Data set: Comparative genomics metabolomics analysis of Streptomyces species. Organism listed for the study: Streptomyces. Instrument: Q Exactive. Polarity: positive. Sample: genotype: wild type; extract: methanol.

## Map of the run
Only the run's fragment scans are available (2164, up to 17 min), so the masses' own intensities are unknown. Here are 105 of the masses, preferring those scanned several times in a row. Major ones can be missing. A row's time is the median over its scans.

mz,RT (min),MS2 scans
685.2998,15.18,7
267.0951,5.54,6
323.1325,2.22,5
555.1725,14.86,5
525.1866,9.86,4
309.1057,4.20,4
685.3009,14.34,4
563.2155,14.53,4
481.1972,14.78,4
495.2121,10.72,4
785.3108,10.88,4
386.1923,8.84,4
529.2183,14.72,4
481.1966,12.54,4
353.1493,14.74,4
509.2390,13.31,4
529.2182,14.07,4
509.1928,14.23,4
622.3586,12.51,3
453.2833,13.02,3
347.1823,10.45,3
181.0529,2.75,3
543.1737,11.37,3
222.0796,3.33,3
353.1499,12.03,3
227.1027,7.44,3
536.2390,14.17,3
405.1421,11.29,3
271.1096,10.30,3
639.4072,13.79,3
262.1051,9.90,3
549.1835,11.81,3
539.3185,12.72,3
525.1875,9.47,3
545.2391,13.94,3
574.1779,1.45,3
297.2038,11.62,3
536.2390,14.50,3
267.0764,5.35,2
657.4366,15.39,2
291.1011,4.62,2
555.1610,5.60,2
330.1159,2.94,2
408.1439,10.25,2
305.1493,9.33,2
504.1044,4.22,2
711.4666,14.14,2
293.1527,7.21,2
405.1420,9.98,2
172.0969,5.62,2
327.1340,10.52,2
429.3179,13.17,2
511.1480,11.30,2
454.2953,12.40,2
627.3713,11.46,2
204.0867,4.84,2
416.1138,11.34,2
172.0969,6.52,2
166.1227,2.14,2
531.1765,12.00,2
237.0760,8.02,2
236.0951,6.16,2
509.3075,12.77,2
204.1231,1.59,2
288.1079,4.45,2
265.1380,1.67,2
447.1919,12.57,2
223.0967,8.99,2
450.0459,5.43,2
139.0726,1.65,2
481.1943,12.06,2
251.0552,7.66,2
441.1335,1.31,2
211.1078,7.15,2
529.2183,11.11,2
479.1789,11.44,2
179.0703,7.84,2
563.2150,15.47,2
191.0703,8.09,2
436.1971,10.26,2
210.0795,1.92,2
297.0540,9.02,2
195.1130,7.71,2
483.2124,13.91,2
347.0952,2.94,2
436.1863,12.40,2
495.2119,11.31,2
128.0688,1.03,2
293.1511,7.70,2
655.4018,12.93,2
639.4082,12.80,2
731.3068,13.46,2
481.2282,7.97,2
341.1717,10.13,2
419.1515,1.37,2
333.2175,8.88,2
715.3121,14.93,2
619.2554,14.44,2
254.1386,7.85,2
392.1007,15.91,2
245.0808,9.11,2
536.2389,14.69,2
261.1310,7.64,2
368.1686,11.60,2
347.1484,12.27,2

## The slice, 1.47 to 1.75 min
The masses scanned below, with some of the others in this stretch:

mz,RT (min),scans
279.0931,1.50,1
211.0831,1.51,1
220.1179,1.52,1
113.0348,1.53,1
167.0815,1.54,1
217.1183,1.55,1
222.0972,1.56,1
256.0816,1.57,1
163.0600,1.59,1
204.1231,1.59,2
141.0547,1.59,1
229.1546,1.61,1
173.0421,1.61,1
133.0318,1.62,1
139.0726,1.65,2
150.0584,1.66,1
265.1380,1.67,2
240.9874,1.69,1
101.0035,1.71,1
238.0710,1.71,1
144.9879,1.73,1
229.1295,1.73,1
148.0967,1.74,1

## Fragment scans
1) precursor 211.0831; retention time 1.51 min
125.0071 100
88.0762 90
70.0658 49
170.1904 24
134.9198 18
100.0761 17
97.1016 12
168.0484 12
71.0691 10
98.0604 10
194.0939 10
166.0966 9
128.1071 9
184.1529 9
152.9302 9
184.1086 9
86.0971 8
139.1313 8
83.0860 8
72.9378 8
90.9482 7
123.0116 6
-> Best ion formula, uncertain: C7H16NO4S+. What was isolated is the M+1 isotope of that ion.

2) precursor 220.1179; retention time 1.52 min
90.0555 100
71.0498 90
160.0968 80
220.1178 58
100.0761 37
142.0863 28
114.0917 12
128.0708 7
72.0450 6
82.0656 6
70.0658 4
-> Ion C9H18NO5+, likely [M+H]+ of C9H17NO5; structure open.
Assigned peaks:
  220.1178 precursor
  160.0968 C7H14NO3+ (C2H4O2 lost)
  142.0863 C7H12NO2+ (C2H6O3 lost)
  128.0708 C6H10NO2+ (C3H8O3 lost)
  114.0917 C6H12NO+
  100.0761 C5H10NO+
  90.0555 C3H8NO2+
  82.0656 C5H8N+
  72.0450 C3H6NO+
  71.0498 C4H7O+
  70.0658 C4H8N+
Possible structures for C9H17NO5 [M+H]+ (probability):
  pantothenic acid, CC(C)(CO)C(O)C(=O)NCCC(=O)O: 27%
  something else: 73%

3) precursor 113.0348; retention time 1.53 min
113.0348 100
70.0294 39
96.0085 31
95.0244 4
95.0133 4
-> Composition C4H5N2O2+; not identified further. Class: Diazines.
Assigned peaks:
  113.0348 precursor
  96.0085 C4H2NO2+ (NH3 lost)
  95.0244 C4H3N2O+ (H2O lost)
  70.0294 C3H4NO+ (HNCO lost)

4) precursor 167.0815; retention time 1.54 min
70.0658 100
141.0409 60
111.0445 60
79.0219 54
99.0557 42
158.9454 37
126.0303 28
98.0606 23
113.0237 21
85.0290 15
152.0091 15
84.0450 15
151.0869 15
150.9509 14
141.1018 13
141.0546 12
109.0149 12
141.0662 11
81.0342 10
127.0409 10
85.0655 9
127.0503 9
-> Ion C8H11N2O2+, likely [M+H]+ of C8H10N2O2; structure open.

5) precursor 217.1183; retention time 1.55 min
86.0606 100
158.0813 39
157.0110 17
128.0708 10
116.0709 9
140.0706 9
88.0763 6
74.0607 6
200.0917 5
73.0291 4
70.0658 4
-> Ion C9H17N2O4+, likely [M+H]+ of C9H16N2O4; structure open. Class: Carboxylic acids and derivatives.
Assigned peaks:
  200.0917 C9H14NO4+ (NH3 lost)
  158.0813 C7H12NO3+ (C2H5NO lost)
  140.0706 C7H10NO2+ (C2H7NO2 lost)
  128.0708 C6H10NO2+ (C3H7NO2 lost)
  116.0709 C5H10NO2+
  88.0763 C4H10NO+
  86.0606 C4H8NO+
  74.0607 C3H8NO+
  73.0291 C3H5O2+
  70.0658 C4H8N+

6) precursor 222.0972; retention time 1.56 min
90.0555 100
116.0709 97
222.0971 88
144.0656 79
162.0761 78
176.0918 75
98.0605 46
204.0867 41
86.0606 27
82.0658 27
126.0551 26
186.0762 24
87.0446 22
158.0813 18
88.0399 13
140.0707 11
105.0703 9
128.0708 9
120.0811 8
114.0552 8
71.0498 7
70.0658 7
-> Ion C8H16NO6+, likely [M+H]+ of C8H15NO6; structure open. Class: Carboxylic acids and derivatives.
Assigned peaks:
  222.0971 precursor
  204.0867 C8H14NO5+ (H2O lost)
  186.0762 C8H12NO4+ (2 H2O lost)
  176.0918 C7H14NO4+ (CH2O2 lost)
  162.0761 C6H12NO4+ (C2H4O2 lost)
  158.0813 C7H12NO3+ (CH2O2 + H2O lost)
  144.0656 C6H10NO3+ (C2H6O3 lost)
  140.0707 C7H10NO2+
  128.0708 C6H10NO2+ (C2H6O4 lost)
  126.0551 C6H8NO2+
  116.0709 C5H10NO2+
  114.0552 C5H8NO2+
  98.0605 C5H8NO+
  90.0555 C3H8NO2+
  88.0399 C3H6NO2+
  87.0446 C4H7O2+
  86.0606 C4H8NO+
  82.0658 C5H8N+
  71.0498 C4H7O+
  70.0658 C4H8N+

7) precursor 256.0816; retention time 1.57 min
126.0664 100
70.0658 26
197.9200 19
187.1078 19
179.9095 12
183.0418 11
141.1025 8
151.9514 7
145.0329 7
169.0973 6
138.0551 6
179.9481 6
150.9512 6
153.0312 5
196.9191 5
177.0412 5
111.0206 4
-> Composition C11H14NO6+; not identified further. A better scan would help confirm this.

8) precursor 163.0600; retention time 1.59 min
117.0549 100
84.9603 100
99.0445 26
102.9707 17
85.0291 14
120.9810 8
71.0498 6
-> Composition C6H11O5+; not identified further.
Assigned peaks:
  117.0549 C5H9O3+ (CH2O2 lost)
  99.0445 C5H7O2+ (CH2O2 + H2O lost)
  85.0291 C4H5O2+ (C2H6O3 lost)
  71.0498 C4H7O+ (C2H4O4 lost)

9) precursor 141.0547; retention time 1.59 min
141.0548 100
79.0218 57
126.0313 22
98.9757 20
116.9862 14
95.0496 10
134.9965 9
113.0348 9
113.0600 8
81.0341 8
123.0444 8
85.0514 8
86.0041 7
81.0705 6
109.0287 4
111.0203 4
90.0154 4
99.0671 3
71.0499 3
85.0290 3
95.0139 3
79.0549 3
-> Ion C7H9O3+, likely [M+H]+ of C7H8O3; structure open.

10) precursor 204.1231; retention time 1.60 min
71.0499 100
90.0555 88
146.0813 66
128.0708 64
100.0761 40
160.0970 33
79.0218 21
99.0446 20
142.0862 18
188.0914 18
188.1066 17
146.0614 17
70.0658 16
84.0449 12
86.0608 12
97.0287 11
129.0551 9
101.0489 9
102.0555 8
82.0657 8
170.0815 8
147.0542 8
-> Composition C9H18NO4+; not identified further.
Assigned peaks:
  188.0914 C8H14NO4+ (CH4 lost)
  170.0815 C8H12NO3+
  160.0970 C7H14NO3+ (C2H4O lost)
  146.0813 C6H12NO3+ (C3H6O lost)
  142.0862 C7H12NO2+ (C2H6O2 lost)
  129.0551 C6H9O3+ (C3H9NO lost)
  128.0708 C6H10NO2+ (C3H8O2 lost)
  102.0555 C4H8NO2+
  100.0761 C5H10NO+
  99.0446 C5H7O2+
  97.0287 C5H5O2+
  90.0555 C3H8NO2+
  86.0608 C4H8NO+
  84.0449 C4H6NO+
  82.0657 C5H8N+
  71.0499 C4H7O+
  70.0658 C4H8N+

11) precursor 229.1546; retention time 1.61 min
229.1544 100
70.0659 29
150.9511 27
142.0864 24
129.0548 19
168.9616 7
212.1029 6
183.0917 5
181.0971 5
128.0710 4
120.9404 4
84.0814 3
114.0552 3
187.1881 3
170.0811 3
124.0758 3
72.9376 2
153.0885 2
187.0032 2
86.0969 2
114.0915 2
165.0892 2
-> Ion C11H21N2O3+, likely [M+H]+ of C11H20N2O3; structure open.
Assigned peaks:
  229.1544 precursor
  181.0971 C9H13N2O2+
  170.0811 C8H12NO3+ (C3H9N lost)
  142.0864 C7H12NO2+ (C4H9NO lost)
  129.0548 C6H9O3+
  128.0710 C6H10NO2+
  124.0758 C7H10NO+
  114.0915 C6H12NO+
  114.0552 C5H8NO2+
  86.0969 C5H12N+
  84.0814 C5H10N+
  70.0659 C4H8N+

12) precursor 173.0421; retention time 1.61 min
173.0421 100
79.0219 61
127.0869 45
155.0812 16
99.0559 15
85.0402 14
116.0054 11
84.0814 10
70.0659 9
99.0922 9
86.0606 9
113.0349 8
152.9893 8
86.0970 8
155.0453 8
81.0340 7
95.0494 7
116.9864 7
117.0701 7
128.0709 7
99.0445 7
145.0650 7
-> Low-mass fragments fit 113.0349 C4H5N2O2+, 99.0559 C4H7N2O+.

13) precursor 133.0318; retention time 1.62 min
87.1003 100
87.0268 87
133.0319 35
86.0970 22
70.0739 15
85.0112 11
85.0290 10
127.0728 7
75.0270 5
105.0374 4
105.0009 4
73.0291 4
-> Neutral losses: CH2O2 to 87.0268, CH4S to 85.0290. Low-mass fragments fit 85.0290 C4H5O2+.

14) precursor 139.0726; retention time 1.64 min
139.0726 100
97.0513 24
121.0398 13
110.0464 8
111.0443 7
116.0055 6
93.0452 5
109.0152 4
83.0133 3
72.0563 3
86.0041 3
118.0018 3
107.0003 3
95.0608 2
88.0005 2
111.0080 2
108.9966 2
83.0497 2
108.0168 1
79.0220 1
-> Composition C4H7N6+; not identified further. May be an in-source fragment.

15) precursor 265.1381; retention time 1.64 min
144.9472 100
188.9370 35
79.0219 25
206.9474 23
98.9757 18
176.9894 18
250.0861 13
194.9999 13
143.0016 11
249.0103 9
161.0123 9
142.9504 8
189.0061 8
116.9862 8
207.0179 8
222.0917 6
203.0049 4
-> Best ion formula, uncertain: C7H13N12+. A better scan would help confirm this. Much of the strong signal is not assigned to this ion.

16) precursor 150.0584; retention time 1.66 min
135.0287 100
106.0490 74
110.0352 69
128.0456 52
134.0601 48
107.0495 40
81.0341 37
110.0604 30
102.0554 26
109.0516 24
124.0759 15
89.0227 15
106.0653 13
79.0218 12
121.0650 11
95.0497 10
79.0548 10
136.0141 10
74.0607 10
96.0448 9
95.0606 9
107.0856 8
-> Best ion formula, uncertain: C5H12NO2S+. Much of the strong signal is not assigned to this ion.

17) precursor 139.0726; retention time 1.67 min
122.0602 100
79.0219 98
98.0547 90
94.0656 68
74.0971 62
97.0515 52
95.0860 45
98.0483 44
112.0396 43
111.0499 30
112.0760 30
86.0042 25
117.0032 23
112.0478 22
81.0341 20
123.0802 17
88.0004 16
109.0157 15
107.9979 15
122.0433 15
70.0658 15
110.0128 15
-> Best ion formula, uncertain: C4H7N6+. This spectrum alone may not be enough to confirm it. Much of the strong signal is not assigned to this ion.

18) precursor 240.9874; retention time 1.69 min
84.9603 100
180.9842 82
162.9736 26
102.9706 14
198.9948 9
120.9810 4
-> Likely inorganic or metal-containing ion. A better scan would help confirm this.

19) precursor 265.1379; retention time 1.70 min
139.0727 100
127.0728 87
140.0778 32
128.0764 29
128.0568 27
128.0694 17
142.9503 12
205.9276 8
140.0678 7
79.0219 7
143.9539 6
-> Tentatively Nc1nc(N)nc(NCNc2nc(N)nc(N)n2)n1 (C7H12N12, [M+H]+).
Possible structures for C7H12N12 [M+H]+ (probability):
  Nc1nc(N)nc(NCNc2nc(N)nc(N)n2)n1: 63%
  something else: 37%

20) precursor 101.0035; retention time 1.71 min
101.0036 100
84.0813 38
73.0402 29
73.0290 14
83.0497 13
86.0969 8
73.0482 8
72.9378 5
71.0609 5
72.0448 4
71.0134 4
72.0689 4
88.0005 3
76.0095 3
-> Not annotated.

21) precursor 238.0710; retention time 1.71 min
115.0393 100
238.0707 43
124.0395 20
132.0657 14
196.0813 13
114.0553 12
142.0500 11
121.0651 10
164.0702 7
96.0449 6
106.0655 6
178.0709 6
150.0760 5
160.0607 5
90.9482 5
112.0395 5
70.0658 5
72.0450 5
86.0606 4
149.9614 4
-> Ion C11H12NO5+, likely [M+H]+ of C11H11NO5; structure open.
Assigned peaks:
  238.0707 precursor
  164.0702 C9H10NO2+ (C2H2O3 lost)
  142.0500 C6H8NO3+ (C5H4O2 lost)
  124.0395 C6H6NO2+
  121.0651 C8H9O+
  115.0393 C5H7O3+
  114.0553 C5H8NO2+
  112.0395 C5H6NO2+
  106.0655 C7H8N+
  96.0449 C5H6NO+
  86.0606 C4H8NO+
  72.0450 C3H6NO+
  70.0658 C4H8N+

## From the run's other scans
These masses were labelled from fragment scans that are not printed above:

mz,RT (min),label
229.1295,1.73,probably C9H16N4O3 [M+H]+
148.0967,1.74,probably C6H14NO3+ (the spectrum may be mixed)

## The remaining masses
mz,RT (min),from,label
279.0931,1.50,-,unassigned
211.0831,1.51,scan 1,perhaps an isotope peak of C7H16NO4S+
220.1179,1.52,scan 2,probably C9H17NO5 [M+H]+
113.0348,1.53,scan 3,C4H5N2O2+
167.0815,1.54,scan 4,probably C8H10N2O2 [M+H]+
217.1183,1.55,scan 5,probably C9H16N2O4 [M+H]+
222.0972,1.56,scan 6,probably C8H15NO6 [M+H]+
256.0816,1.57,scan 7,probably C11H14NO6+
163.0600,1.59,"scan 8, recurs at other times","C6H11O5+ (perhaps background, or a peak's tail)"
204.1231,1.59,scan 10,C9H18NO4+
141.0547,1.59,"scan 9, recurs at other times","probably C7H8O3 [M+H]+ (perhaps background, or a peak's tail)"
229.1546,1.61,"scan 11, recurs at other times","probably C11H20N2O3 [M+H]+ (perhaps background, or a peak's tail)"
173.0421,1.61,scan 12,unassigned
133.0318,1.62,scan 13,unassigned
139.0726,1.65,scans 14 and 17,probably C4H7N6+
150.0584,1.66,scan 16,tentatively C5H12NO2S+ (the spectrum may be mixed)
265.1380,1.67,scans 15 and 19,"tentatively Nc1nc(N)nc(NCNc2nc(N)nc(N)n2)n1, C7H12N12 [M+H]+, usually a lab contaminant"
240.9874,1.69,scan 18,probably an inorganic or metal-containing ion
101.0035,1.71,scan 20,unassigned
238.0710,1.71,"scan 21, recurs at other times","probably C11H11NO5 [M+H]+ (perhaps background, or a peak's tail)"
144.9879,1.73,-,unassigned